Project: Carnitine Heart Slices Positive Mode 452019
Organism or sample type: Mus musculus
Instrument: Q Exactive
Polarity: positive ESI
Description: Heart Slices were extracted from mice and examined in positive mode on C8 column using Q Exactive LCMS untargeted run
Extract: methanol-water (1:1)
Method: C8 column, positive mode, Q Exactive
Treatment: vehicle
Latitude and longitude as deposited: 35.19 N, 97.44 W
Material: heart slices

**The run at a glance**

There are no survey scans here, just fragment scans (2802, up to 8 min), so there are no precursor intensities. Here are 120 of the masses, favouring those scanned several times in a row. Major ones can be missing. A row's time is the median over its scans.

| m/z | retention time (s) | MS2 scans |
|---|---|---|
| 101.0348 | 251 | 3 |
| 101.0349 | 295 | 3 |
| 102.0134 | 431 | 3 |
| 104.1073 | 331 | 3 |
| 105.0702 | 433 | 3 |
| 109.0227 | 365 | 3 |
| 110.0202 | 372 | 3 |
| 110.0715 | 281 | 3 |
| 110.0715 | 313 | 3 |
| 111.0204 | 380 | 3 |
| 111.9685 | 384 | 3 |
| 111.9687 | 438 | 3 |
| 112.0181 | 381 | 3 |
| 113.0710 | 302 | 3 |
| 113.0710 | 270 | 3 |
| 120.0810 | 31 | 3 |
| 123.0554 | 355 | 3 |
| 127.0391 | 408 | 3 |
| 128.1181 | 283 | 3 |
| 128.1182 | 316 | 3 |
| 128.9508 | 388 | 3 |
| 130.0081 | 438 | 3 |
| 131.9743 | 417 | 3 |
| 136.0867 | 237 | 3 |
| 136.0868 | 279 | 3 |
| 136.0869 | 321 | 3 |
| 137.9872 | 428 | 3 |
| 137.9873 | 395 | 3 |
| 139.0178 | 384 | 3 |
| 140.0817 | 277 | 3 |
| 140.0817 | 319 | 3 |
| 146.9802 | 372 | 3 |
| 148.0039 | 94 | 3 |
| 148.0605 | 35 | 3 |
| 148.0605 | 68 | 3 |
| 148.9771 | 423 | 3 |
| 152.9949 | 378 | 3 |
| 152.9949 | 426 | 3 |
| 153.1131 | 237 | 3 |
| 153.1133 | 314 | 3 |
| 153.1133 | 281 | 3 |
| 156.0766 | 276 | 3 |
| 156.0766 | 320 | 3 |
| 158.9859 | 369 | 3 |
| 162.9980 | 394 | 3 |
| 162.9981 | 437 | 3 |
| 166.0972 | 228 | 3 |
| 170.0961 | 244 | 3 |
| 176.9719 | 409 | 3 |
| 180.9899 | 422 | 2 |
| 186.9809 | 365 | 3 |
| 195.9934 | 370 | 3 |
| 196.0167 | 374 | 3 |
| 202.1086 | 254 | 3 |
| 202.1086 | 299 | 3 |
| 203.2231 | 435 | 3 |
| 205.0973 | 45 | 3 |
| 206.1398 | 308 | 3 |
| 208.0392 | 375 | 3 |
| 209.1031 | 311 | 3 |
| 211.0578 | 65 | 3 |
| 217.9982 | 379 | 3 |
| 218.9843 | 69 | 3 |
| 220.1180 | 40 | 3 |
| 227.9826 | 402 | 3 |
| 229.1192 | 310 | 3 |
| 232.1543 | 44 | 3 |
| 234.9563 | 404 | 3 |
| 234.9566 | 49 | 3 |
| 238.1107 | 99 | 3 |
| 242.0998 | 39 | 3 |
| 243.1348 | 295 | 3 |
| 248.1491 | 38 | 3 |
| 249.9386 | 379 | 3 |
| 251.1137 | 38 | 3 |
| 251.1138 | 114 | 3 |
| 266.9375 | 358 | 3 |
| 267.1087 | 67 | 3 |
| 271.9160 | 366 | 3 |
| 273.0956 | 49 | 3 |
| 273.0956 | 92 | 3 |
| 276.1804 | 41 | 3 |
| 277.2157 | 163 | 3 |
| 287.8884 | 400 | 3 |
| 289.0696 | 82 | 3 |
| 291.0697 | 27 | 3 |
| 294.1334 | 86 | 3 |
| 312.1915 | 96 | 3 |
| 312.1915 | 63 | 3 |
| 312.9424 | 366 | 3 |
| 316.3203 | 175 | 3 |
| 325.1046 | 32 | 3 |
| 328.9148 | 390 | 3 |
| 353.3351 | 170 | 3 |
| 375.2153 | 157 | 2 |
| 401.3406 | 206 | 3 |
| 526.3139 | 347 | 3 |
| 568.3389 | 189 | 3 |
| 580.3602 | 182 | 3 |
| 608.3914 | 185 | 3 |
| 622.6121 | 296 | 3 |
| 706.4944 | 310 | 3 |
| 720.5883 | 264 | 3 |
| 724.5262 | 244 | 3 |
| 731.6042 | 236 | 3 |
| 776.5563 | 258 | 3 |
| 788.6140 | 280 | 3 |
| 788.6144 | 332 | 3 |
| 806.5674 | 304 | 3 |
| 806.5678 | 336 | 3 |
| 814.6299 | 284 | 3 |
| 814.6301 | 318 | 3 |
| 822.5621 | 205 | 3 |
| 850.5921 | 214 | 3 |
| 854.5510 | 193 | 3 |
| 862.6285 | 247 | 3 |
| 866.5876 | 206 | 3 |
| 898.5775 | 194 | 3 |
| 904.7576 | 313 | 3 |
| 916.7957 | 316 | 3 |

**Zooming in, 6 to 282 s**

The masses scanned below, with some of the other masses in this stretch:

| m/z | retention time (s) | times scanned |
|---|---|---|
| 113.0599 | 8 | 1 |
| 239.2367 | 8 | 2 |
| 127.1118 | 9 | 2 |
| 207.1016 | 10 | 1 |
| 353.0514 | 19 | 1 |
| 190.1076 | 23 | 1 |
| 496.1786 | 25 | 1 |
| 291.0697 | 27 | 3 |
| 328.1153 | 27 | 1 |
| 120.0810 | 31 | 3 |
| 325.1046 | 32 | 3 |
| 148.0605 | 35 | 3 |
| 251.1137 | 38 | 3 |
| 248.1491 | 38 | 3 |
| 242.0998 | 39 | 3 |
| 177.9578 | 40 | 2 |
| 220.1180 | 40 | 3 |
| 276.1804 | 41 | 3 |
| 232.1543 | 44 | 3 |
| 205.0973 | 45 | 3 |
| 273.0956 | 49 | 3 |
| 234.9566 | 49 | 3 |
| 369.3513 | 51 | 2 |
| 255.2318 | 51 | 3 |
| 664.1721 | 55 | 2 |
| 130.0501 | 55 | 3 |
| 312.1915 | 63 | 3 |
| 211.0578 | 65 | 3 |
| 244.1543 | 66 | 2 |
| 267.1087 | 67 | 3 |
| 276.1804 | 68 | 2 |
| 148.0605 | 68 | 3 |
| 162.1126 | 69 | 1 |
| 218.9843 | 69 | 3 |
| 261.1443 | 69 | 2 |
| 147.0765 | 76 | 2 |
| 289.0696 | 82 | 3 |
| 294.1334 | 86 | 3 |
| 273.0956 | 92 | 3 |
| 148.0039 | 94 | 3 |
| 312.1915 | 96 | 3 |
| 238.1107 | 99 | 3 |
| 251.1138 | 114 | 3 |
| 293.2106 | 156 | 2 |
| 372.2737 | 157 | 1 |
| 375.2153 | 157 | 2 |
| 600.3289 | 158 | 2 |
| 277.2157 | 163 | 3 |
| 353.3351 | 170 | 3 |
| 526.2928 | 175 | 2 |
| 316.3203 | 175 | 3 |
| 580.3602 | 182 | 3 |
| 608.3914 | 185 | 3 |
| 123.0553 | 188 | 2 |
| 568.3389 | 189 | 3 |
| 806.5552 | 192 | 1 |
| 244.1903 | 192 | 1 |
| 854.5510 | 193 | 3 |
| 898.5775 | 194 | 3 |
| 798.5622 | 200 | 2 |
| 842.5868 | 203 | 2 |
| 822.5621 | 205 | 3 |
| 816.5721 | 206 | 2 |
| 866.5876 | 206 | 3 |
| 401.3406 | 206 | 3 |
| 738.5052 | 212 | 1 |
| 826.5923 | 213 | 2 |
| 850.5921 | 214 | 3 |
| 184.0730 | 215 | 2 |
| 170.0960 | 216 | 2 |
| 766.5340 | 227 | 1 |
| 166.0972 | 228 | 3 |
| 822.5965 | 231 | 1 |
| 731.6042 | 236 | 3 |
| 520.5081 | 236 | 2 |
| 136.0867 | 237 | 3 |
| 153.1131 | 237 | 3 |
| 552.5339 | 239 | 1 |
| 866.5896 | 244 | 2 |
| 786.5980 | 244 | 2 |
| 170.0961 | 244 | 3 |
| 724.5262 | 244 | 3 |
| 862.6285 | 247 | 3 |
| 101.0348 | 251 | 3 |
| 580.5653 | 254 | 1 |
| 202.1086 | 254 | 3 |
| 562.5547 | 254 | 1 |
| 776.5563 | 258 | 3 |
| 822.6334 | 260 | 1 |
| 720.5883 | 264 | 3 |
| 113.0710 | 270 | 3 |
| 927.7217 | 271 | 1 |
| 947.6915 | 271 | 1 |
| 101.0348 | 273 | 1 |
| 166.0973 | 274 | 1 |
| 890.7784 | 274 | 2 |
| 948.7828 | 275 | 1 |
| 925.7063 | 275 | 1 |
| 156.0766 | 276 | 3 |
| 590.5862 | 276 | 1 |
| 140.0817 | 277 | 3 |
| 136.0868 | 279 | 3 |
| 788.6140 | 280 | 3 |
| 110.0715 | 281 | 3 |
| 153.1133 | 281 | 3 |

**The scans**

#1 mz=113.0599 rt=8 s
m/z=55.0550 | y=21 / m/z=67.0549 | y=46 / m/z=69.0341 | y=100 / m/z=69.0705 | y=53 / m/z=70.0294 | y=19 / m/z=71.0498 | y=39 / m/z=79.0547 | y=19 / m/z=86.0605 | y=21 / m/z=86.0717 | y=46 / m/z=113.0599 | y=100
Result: Ion formula C6H9O2+; adduct and structure open.
Ranked candidates for C6H10O3 [M+H-H2O]+:
(Hydroxyethyl)methacrylate, C=C(C)C(=O)OCCO 0.14
something else 0.86
Assigned peaks:
113.0599: C6H9O2+ precursor
71.0498: C4H7O+
69.0705: C5H9+
69.0341: C4H5O+
67.0549: C5H7+
55.0550: C4H7+

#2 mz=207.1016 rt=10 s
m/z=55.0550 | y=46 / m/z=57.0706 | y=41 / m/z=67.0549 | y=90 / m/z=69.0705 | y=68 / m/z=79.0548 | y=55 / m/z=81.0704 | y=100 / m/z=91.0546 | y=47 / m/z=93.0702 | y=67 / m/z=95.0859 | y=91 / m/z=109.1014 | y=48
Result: By mass alone: 109.1014 C8H13+, 95.0859 C7H11+, 93.0702 C7H9+, 91.0546 C7H7+, 81.0704 C6H9+, 79.0548 C6H7+, 69.0705 C5H9+, 67.0549 C5H7+, 57.0706 C4H9+, 55.0550 C4H7+. Commonly read as 91.0546 (benzyl or tropylium), though other structures fit.

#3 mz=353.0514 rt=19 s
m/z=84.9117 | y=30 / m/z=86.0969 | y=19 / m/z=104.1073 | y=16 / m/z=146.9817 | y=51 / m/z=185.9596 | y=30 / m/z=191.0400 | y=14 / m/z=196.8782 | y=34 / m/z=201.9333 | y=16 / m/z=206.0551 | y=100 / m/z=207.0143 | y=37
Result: By mass alone: 104.1073 C5H14NO+, 86.0969 C5H12N+. Commonly read as 104.1073 (choline), 86.0969 (leucine or isoleucine immonium), though other structures fit.

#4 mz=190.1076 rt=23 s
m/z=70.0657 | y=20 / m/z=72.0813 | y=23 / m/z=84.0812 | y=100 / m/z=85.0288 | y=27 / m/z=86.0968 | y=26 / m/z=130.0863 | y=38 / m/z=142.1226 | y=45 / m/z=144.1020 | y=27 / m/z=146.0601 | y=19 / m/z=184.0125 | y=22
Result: Ion formula C8H16NO4+; adduct and structure open.
Assigned peaks:
144.1020: C7H14NO2+
130.0863: C6H12NO2+
86.0968: C5H12N+
85.0288: C4H5O2+
84.0812: C5H10N+
72.0813: C4H10N+
70.0657: C4H8N+

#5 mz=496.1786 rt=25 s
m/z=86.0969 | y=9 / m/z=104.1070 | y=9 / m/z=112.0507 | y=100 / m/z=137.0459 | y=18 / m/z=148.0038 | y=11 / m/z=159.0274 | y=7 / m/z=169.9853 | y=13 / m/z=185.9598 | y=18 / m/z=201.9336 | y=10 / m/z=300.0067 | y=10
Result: By mass alone: 112.0507 C4H6N3O+, 104.1070 C5H14NO+, 86.0969 C5H12N+.

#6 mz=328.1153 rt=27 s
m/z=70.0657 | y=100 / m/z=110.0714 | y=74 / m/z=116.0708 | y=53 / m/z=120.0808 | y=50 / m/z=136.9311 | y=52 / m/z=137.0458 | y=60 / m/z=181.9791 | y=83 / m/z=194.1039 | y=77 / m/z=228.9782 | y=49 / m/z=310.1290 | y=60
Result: Ion formula probably C16H19NNaO5+.
Assigned peaks:
120.0808: C8H10N+
116.0708: C5H10NO2+
70.0657: C4H8N+

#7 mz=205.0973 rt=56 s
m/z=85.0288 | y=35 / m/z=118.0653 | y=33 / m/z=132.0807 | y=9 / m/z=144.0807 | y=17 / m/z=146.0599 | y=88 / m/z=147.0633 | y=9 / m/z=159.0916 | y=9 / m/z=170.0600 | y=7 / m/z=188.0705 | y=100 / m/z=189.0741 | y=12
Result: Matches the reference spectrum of Tryptophan. Formula C11H12N2O2, ion [M+H]+, structure NC(Cc1c[nH]c2ccccc12)C(=O)O.
Assigned peaks:
188.0705: C11H10NO2+
170.0600: C11H8NO+
159.0916: C10H11N2+ tryptophan immonium
146.0599: C9H8NO+
144.0807: C10H10N+
132.0807: C9H10N+ (*Cc1c[nH]c2ccccc12)
118.0653: C8H8N+ (*c1c[nH]c2ccccc12)

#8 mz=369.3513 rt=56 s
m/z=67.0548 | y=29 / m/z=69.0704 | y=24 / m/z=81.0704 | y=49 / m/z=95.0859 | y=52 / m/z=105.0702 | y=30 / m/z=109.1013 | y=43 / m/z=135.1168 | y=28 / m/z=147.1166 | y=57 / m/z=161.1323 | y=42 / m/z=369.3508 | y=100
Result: Formula only (level 4): ion C27H45+; adduct uncertain.
Assigned peaks:
369.3508: C27H45+ precursor
161.1323: C12H17+
147.1166: C11H15+
135.1168: C10H15+
109.1013: C8H13+
105.0702: C8H9+
95.0859: C7H11+
81.0704: C6H9+
69.0704: C5H9+
67.0548: C5H7+

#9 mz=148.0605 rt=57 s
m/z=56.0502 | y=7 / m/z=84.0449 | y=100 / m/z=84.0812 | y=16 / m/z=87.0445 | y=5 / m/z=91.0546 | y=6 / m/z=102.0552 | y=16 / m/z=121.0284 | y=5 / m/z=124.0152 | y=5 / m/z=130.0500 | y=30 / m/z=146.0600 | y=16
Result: Level 3: C5H9NO4 | [M+H]+ | glutamic acid or isomer | NC(CCC(=O)O)C(=O)O.
Assigned peaks:
130.0500: C5H8NO3+
102.0552: C4H8NO2+
84.0449: C4H6NO+
56.0502: C3H6N+

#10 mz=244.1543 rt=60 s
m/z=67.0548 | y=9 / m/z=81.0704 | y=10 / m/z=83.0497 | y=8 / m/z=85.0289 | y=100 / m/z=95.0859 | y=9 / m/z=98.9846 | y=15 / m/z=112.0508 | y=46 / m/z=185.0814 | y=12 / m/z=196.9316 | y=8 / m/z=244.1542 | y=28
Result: acylcarnitine; CAR 5:1; C12H21NO4; [M+H]+.
Assigned peaks:
244.1542: C12H22NO4+ precursor
185.0814: C9H13O4+
95.0859: C7H11+
85.0289: C4H5O2+
83.0497: C5H7O+
81.0704: C6H9+
67.0548: C5H7+

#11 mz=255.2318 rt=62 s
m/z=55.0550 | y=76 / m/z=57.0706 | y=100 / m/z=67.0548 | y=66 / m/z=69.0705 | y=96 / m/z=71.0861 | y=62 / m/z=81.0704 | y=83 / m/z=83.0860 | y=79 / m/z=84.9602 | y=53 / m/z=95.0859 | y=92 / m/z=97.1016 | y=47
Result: [M+H]+ of FA 16:1, C16H30O2; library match, given at the level the spectrum supports.
Assigned peaks:
97.1016: C7H13+
95.0859: C7H11+
83.0860: C6H11+
81.0704: C6H9+
71.0861: C5H11+
69.0705: C5H9+
67.0548: C5H7+
57.0706: C4H9+
55.0550: C4H7+

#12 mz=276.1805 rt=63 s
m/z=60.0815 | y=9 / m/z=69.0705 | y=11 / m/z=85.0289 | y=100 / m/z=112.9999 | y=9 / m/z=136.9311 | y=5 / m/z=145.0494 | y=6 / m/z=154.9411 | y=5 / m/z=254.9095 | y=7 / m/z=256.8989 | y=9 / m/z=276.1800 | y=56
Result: Fragments are those of a acylcarnitine. Mass fits CAR 6:0;O, C13H25NO5, as [M+H]+.
Assigned peaks:
276.1800: C13H26NO5+ precursor
145.0494: C6H9O4+
85.0289: C4H5O2+
69.0705: C5H9+
60.0815: C3H10N+

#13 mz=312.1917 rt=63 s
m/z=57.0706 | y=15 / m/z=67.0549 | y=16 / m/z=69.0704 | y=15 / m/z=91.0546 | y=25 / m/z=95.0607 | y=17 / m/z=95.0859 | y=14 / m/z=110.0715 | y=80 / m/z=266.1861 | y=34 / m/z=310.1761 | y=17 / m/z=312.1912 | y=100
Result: C15H26N3O4+; most likely C15H25N3O4 as [M+H]+. No structure assigned.
Ranked candidates for C15H25N3O4 [M+H]+:
O=C(CCCCCCCCO)NC(Cc1cnc[nH]1)C(=O)O (in silico) 0.07
CCCCCCCC(O)C(=O)NC(Cc1cnc[nH]1)C(=O)O (in silico) 0.06
something else 0.87
Assigned peaks:
312.1912: C15H26N3O4+ precursor
266.1861: C14H24N3O2+
110.0715: C5H8N3+
95.0859: C7H11+
95.0607: C5H7N2+
91.0546: C7H7+
69.0704: C5H9+
67.0549: C5H7+
57.0706: C4H9+

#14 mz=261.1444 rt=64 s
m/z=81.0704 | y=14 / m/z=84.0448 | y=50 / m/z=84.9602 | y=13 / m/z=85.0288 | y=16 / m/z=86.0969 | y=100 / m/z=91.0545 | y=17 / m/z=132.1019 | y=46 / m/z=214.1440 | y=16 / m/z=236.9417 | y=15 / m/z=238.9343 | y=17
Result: C11H21N2O5+; most likely C11H20N2O5 as [M+H]+. No structure assigned.
Ranked candidates for C11H20N2O5 [M+H]+:
gamma-Glutamylleucine, CC(C)CC(NC(=O)CCC(N)C(=O)O)C(=O)O 0.31
gamma-Glu-Ile, CCC(C)C(NC(=O)CCC(N)C(=O)O)C(=O)O 0.18
2-[[(4S)-4-amino-4-carboxybutanoyl]amino]hexanoic acid, CCCCC(NC(=O)CCC(N)C(=O)O)C(=O)O 0.05
something else 0.46
Assigned peaks:
132.1019: C6H14NO2+
91.0545: C7H7+
86.0969: C5H12N+
85.0288: C4H5O2+
84.0448: C4H6NO+
81.0704: C6H9+

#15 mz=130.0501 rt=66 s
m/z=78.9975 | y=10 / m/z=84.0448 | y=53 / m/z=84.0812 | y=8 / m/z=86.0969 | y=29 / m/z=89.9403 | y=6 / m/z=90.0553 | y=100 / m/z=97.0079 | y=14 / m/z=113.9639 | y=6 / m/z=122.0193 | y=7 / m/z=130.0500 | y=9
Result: Ion formula C5H8NO3+; adduct and structure open.
Ranked candidates for C5H7NO3 [M+H]+:
Pyroglutamic acid, O=C1CCC(C(=O)O)N1 0.13
something else 0.87
Assigned peaks:
130.0500: C5H8NO3+ precursor
84.0448: C4H6NO+

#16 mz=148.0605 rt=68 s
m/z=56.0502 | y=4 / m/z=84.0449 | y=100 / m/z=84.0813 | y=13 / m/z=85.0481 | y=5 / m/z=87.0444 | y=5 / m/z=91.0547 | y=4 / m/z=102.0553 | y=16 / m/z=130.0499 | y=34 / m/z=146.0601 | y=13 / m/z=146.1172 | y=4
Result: [M+H]+ of C5H9NO4: glutamic acid, NC(CCC(=O)O)C(=O)O.
Ranked candidates for C5H9NO4 [M+H]+:
glutamic acid, NC(CCC(=O)O)C(=O)O 0.91
something else 0.09
Assigned peaks:
130.0499: C5H8NO3+
102.0553: C4H8NO2+
87.0444: C4H7O2+
84.0449: C4H6NO+
56.0502: C3H6N+

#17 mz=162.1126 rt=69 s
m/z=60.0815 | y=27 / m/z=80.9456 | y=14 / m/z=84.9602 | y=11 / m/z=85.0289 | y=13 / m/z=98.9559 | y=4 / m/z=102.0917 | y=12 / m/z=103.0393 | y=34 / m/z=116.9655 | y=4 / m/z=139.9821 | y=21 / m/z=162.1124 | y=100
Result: Ion formula C7H16NO3+; adduct and structure open.
Assigned peaks:
162.1124: C7H16NO3+ precursor
103.0393: C4H7O3+
102.0917: C5H12NO+
85.0289: C4H5O2+
60.0815: C3H10N+

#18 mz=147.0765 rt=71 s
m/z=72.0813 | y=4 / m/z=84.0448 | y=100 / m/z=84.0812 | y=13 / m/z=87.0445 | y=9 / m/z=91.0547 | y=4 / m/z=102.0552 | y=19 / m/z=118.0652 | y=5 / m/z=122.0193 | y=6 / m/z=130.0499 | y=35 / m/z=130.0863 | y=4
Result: Neutral formula C5H10N2O3 ([M+H]+); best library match Glutamine, SMILES N=C(O)CCC(N)C(=O)O.
Assigned peaks:
130.0499: C5H8NO3+
102.0552: C4H8NO2+
84.0448: C4H6NO+

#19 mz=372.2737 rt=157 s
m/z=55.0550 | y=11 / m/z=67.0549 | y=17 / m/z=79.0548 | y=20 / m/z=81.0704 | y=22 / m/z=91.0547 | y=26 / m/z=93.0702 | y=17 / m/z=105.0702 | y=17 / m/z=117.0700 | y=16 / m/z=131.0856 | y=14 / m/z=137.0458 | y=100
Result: Ion formula C20H38NO5+; adduct and structure open.
Ranked candidates for C20H34O5 [M+NH4]+:
alprostadil, CCCCCC(O)C=CC1C(O)CC(=O)C1CCCCCCC(=O)O 0.23
Prostaglandin H1, CCCCCC(O)C=CC1C2CC(OO2)C1CCCCCCC(=O)O 0.05
something else 0.72
Assigned peaks:
131.0856: C10H11+
117.0700: C9H9+
105.0702: C8H9+
93.0702: C7H9+
91.0547: C7H7+
81.0704: C6H9+
79.0548: C6H7+
67.0549: C5H7+
55.0550: C4H7+

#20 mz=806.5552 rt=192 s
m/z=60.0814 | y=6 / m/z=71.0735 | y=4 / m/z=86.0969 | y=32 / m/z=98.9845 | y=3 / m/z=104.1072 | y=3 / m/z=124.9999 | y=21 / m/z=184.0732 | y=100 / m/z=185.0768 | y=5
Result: Ion formula C42H81NO11P+; adduct and structure open.
Assigned peaks:
124.9999: C2H6O4P+
86.0969: C5H12N+
60.0814: C3H10N+

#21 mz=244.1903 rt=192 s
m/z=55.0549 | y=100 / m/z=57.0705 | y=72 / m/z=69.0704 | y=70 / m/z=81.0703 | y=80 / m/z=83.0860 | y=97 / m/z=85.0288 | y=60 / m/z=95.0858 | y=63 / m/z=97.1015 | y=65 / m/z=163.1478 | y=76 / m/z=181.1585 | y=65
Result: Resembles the [M+H]+ spectrum of Brassylic acid (O=C(O)CCCCCCCCCCCC(=O)O, m/z 245.1747); the precursor differs by +HN -O. So [M+H]+ of C13H25NO3. Reads as O replaced by NH (such as acid to amide). The formula is firmer than the structure.
Assigned peaks:
181.1585: C12H21O+
163.1478: C12H19+
97.1015: C7H13+
95.0858: C7H11+
83.0860: C6H11+
81.0703: C6H9+
69.0704: C5H9+
57.0705: C4H9+
55.0549: C4H7+

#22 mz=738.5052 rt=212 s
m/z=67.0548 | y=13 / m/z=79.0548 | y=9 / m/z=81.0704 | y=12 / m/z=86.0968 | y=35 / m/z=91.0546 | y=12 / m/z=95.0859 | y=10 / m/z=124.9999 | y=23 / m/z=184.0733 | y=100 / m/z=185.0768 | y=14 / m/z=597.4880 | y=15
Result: Ion formula C41H73NO8P+; adduct and structure open. Class: Glycerophospholipids.
Assigned peaks:
124.9999: C2H6O4P+
95.0859: C7H11+
91.0546: C7H7+
86.0968: C5H12N+
81.0704: C6H9+
79.0548: C6H7+
67.0548: C5H7+

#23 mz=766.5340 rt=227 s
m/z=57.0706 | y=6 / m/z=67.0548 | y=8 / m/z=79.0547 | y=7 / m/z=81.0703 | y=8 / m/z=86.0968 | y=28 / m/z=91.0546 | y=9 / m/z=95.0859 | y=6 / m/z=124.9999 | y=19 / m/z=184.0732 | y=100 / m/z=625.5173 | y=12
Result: Ion formula C43H77NO8P+; adduct and structure open.
Assigned peaks:
124.9999: C2H6O4P+
95.0859: C7H11+
91.0546: C7H7+
86.0968: C5H12N+
81.0703: C6H9+
79.0547: C6H7+
67.0548: C5H7+
57.0706: C4H9+

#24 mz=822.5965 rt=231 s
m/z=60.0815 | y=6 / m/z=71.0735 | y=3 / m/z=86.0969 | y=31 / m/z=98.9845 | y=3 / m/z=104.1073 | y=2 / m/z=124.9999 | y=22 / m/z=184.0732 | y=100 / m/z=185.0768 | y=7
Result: Ion formula C47H85NO8P+; adduct and structure open.
Assigned peaks:
124.9999: C2H6O4P+
86.0969: C5H12N+
60.0815: C3H10N+

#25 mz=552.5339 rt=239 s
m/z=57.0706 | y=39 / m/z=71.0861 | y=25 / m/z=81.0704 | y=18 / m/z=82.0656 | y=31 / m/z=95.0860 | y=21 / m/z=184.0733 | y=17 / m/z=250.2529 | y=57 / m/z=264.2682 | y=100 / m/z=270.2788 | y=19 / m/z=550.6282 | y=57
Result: C35H70NO3+; most likely C35H69NO3 as [M+H]+. No structure assigned. Class: Sphingolipids.
Assigned peaks:
270.2788: C17H36NO+
264.2682: C18H34N+
250.2529: C17H32N+
95.0860: C7H11+
82.0656: C5H8N+
81.0704: C6H9+
71.0861: C5H11+
57.0706: C4H9+

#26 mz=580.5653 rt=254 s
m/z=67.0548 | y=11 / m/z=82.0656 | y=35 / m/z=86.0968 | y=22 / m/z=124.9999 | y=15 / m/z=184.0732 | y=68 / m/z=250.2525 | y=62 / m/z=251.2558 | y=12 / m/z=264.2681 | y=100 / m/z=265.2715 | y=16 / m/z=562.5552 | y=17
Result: ceramide; Cer 37:1;O2; C37H73NO3; [M+H]+.
Assigned peaks:
562.5552: C37H72NO2+
264.2681: C18H34N+
250.2525: C17H32N+
82.0656: C5H8N+
67.0548: C5H7+

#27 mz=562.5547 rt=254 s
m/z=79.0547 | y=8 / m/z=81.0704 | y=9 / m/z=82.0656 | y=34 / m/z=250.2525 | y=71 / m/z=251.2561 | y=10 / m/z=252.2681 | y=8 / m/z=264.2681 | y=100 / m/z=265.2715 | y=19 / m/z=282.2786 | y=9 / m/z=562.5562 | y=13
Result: Appears at about the same time as scan 26, and the two masses fit one molecule, C37H73NO3, as [M+H]+ there and [M+H-H2O]+ here. That would make the ion C37H72NO2+.
Assigned peaks:
562.5562: C37H72NO2+ precursor
282.2786: C18H36NO+
264.2681: C18H34N+
252.2681: C17H34N+
250.2525: C17H32N+
82.0656: C5H8N+
81.0704: C6H9+
79.0547: C6H7+

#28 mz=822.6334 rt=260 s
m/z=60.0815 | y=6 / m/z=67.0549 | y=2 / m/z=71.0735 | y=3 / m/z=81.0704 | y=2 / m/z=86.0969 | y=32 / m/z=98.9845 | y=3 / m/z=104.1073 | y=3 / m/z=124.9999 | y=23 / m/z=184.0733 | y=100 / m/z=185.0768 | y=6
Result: ether phosphatidylcholine; PC O-40:5; C48H88NO7P; [M+H]+.
Assigned peaks:
124.9999: C2H6O4P+
86.0969: C5H12N+
60.0815: C3H10N+

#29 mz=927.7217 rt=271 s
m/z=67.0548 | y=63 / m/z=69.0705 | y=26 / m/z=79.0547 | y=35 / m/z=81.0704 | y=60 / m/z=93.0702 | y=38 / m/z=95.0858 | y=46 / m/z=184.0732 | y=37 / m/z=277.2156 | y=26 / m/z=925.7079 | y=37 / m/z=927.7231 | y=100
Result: By mass alone: 95.0858 C7H11+, 93.0702 C7H9+, 81.0704 C6H9+, 79.0547 C6H7+, 69.0705 C5H9+, 67.0548 C5H7+.

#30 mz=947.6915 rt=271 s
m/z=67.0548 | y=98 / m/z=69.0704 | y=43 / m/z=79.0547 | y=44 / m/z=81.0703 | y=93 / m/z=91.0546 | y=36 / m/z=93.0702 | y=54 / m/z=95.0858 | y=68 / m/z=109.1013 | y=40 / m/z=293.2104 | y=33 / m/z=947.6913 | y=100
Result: By mass alone: 109.1013 C8H13+, 95.0858 C7H11+, 93.0702 C7H9+, 91.0546 C7H7+, 81.0703 C6H9+, 79.0547 C6H7+, 69.0704 C5H9+, 67.0548 C5H7+. Commonly read as 91.0546 (benzyl or tropylium), though other structures fit.

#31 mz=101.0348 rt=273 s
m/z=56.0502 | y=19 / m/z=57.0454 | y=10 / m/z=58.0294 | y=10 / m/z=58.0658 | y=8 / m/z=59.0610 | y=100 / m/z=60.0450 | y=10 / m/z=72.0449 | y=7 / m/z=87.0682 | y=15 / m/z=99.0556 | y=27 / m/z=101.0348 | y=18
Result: C3H5N2O2+; most likely C3H4N2O2 as [M+H]+. No structure assigned. Some main peaks are unassigned, so the spectrum may be mixed.

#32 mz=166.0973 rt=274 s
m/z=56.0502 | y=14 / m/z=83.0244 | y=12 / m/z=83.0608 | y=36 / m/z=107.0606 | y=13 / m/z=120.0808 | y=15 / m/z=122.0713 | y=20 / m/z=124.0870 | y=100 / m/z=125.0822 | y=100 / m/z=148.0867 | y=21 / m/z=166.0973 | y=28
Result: C8H12N3O+; most likely C8H11N3O as [M+H]+. No structure assigned.
Ranked candidates for C8H11N3O [M+H]+:
N-(2,5-dimethylpyrimidin-4-yl)acetamide, CC(=O)Nc1nc(C)ncc1C (in silico) 0.09
CC(=O)Nc1cnc(C)nc1C (in silico) 0.04
CC(=O)Nc1nc(C)cnc1C (in silico) 0.04
something else 0.83
Assigned peaks:
166.0973: C8H12N3O+ precursor
148.0867: C8H10N3+
124.0870: C6H10N3+
122.0713: C6H8N3+
107.0606: C6H7N2+
83.0608: C4H7N2+
83.0244: C3H3N2O+
56.0502: C3H6N+

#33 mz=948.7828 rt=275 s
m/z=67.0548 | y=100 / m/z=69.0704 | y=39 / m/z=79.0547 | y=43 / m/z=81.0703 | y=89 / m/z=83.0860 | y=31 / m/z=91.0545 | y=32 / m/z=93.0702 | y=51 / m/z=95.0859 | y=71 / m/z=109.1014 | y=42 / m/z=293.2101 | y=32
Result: By mass alone: 109.1014 C8H13+, 95.0859 C7H11+, 93.0702 C7H9+, 91.0545 C7H7+, 83.0860 C6H11+, 81.0703 C6H9+, 79.0547 C6H7+, 69.0704 C5H9+, 67.0548 C5H7+. Commonly read as 91.0545 (benzyl or tropylium), though other structures fit.

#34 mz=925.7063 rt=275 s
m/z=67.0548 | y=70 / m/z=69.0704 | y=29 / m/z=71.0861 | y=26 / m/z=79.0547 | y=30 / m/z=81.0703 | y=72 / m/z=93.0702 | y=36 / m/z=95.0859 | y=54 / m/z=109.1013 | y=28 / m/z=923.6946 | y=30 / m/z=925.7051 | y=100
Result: By mass alone: 109.1013 C8H13+, 95.0859 C7H11+, 93.0702 C7H9+, 81.0703 C6H9+, 79.0547 C6H7+, 71.0861 C5H11+, 69.0704 C5H9+, 67.0548 C5H7+.

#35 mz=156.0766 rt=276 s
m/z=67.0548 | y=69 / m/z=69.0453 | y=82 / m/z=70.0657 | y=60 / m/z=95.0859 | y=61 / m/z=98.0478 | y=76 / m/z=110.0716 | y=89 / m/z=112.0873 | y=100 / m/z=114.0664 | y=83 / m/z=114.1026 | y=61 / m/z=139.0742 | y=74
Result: C6H10N3O2+; most likely C6H9N3O2 as [M+H]+. No structure assigned.
Assigned peaks:
139.0742: C6H9N3O+•
114.0664: C4H8N3O+
112.0873: C5H10N3+
110.0716: C5H8N3+
70.0657: C4H8N+
69.0453: C3H5N2+
67.0548: C5H7+

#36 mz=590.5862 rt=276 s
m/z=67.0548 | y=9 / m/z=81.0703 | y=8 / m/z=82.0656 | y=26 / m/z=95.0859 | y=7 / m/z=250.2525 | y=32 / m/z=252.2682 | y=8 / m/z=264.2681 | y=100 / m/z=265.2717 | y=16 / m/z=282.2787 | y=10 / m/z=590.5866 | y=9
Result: Level 3: Cer 39:1;O2 | C39H77NO3 | [M+H-H2O]+.
Assigned peaks:
590.5866: C39H76NO2+ precursor
282.2787: C18H36NO+
264.2681: C18H34N+
252.2682: C17H34N+
250.2525: C17H32N+
95.0859: C7H11+
82.0656: C5H8N+
81.0703: C6H9+
67.0548: C5H7+

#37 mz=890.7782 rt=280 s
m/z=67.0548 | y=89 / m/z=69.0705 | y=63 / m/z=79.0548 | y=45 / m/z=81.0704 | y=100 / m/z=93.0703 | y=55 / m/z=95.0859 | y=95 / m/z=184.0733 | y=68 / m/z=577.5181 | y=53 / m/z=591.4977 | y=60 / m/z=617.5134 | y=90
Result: By mass alone: 95.0859 C7H11+, 93.0703 C7H9+, 81.0704 C6H9+, 79.0548 C6H7+, 69.0705 C5H9+, 67.0548 C5H7+.

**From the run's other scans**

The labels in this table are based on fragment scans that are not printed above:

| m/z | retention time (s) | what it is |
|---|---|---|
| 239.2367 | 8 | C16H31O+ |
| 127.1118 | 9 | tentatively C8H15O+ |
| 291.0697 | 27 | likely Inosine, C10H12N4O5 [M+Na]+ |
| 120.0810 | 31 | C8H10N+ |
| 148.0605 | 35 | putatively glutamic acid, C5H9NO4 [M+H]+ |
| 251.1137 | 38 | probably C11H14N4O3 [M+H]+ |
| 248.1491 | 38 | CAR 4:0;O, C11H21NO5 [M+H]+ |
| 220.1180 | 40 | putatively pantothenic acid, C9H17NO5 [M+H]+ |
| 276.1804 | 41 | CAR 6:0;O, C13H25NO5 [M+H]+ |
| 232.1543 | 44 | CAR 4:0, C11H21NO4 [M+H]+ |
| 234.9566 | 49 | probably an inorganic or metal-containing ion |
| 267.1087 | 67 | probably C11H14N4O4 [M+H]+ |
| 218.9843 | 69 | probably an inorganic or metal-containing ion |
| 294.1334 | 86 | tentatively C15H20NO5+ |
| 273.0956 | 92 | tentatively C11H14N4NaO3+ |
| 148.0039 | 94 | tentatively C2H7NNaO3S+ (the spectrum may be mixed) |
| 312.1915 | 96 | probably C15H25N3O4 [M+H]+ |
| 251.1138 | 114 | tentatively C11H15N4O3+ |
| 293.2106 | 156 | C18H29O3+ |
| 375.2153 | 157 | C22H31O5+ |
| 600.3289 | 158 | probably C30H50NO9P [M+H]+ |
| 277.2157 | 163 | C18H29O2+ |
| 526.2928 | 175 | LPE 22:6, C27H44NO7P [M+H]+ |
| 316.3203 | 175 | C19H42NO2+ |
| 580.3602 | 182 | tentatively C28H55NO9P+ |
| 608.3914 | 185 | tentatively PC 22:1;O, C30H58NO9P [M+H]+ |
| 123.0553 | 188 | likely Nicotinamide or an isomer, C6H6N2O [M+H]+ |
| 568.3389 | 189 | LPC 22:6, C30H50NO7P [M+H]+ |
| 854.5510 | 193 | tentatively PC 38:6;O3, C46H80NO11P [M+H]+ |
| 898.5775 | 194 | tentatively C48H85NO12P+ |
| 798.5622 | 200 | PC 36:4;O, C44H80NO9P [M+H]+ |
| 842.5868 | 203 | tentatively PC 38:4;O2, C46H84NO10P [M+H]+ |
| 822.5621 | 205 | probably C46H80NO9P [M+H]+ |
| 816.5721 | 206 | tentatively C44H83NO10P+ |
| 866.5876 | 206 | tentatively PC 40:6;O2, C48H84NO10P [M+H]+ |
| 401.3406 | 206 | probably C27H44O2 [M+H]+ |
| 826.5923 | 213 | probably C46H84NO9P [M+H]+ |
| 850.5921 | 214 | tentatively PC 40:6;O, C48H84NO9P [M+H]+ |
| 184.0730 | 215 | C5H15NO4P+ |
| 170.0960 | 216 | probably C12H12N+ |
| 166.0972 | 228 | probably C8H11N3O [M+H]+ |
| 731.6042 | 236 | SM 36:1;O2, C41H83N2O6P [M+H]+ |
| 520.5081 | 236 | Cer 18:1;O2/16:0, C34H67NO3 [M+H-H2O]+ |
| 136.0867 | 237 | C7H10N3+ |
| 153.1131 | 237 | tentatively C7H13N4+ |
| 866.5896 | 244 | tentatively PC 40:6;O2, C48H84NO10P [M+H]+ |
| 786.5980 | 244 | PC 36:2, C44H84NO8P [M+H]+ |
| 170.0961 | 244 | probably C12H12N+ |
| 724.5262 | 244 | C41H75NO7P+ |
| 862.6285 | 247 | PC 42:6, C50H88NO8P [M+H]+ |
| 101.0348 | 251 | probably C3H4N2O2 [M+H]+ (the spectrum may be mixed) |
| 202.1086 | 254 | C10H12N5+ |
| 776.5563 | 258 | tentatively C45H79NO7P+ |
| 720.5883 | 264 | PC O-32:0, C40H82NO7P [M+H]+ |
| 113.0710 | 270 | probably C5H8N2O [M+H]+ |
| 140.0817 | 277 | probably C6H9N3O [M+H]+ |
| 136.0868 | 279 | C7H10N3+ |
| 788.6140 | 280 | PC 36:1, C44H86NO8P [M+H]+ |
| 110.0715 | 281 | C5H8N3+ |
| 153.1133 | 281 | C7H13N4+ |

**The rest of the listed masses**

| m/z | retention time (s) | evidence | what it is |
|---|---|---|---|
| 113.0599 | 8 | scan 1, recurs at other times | C6H9O2+ (perhaps background, or a peak's tail) |
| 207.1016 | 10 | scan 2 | unknown |
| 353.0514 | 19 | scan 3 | unknown |
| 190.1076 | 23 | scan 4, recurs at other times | C8H16NO4+ (perhaps background, or a peak's tail) |
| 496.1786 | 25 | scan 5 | unknown |
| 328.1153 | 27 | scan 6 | tentatively C16H19NNaO5+ |
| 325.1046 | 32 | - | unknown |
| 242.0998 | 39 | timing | probably [M+Na]+ of the molecule that gives 220.1180 (putatively pantothenic acid) |
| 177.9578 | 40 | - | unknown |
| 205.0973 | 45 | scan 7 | putatively Tryptophan, C11H12N2O2 [M+H]+ |
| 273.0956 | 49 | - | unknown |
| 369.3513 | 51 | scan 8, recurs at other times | C27H45+ (perhaps background, or a peak's tail) |
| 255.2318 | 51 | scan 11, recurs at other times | putatively FA 16:1, C16H30O2 [M+H]+ (perhaps background, or a peak's tail) |
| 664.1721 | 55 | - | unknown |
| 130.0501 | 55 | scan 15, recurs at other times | C5H8NO3+ (perhaps background, or a peak's tail) |
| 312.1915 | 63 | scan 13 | probably C15H25N3O4 [M+H]+ |
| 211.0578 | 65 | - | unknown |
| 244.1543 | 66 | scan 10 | CAR 5:1, C12H21NO4 [M+H]+ |
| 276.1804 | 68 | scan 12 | CAR 6:0;O, C13H25NO5 [M+H]+ |
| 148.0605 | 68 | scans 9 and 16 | glutamic acid, C5H9NO4 [M+H]+ |
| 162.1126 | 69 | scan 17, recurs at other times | C7H16NO3+ (perhaps background, or a peak's tail) |
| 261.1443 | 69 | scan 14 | probably C11H20N2O5 [M+H]+ |
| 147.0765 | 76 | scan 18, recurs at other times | putatively Glutamine, C5H10N2O3 [M+H]+ (perhaps background, or a peak's tail) |
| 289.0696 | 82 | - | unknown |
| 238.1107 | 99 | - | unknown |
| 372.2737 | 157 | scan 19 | C20H38NO5+ |
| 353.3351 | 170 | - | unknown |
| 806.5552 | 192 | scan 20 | C42H81NO11P+ |
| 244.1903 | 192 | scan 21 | probably C13H25NO3 [M+H]+ |
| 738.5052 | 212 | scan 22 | C41H73NO8P+ |
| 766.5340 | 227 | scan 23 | C43H77NO8P+ |
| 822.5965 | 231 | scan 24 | C47H85NO8P+ |
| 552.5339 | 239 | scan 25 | probably C35H69NO3 [M+H]+ |
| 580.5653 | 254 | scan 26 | Cer 37:1;O2, C37H73NO3 [M+H]+ |
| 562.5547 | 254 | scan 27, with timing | probably [M+H-H2O]+ of the molecule that gives 580.5653 (Cer 37:1;O2) |
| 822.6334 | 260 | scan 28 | PC O-40:5, C48H88NO7P [M+H]+ |
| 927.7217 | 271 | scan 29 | unknown |
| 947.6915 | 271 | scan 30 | unknown |
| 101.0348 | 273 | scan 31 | probably C3H4N2O2 [M+H]+ (the spectrum may be mixed) |
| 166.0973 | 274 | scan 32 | probably C8H11N3O [M+H]+ |
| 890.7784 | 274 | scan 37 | unknown |
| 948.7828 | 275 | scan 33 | unknown |
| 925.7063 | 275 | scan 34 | unknown |
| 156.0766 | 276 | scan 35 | probably C6H9N3O2 [M+H]+ |
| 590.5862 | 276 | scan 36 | Cer 39:1;O2, C39H77NO3 [M+H-H2O]+ |

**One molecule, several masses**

- At 40 s, 2 masses probably come from one molecule, putatively pantothenic acid (C9H17NO5): 220.1180 [M+H]+ and 242.0998 [M+Na]+.
- At 254 s, 2 masses probably come from one molecule, Cer 37:1;O2 (C37H73NO3): 580.5653 [M+H]+ and 562.5547 [M+H-H2O]+.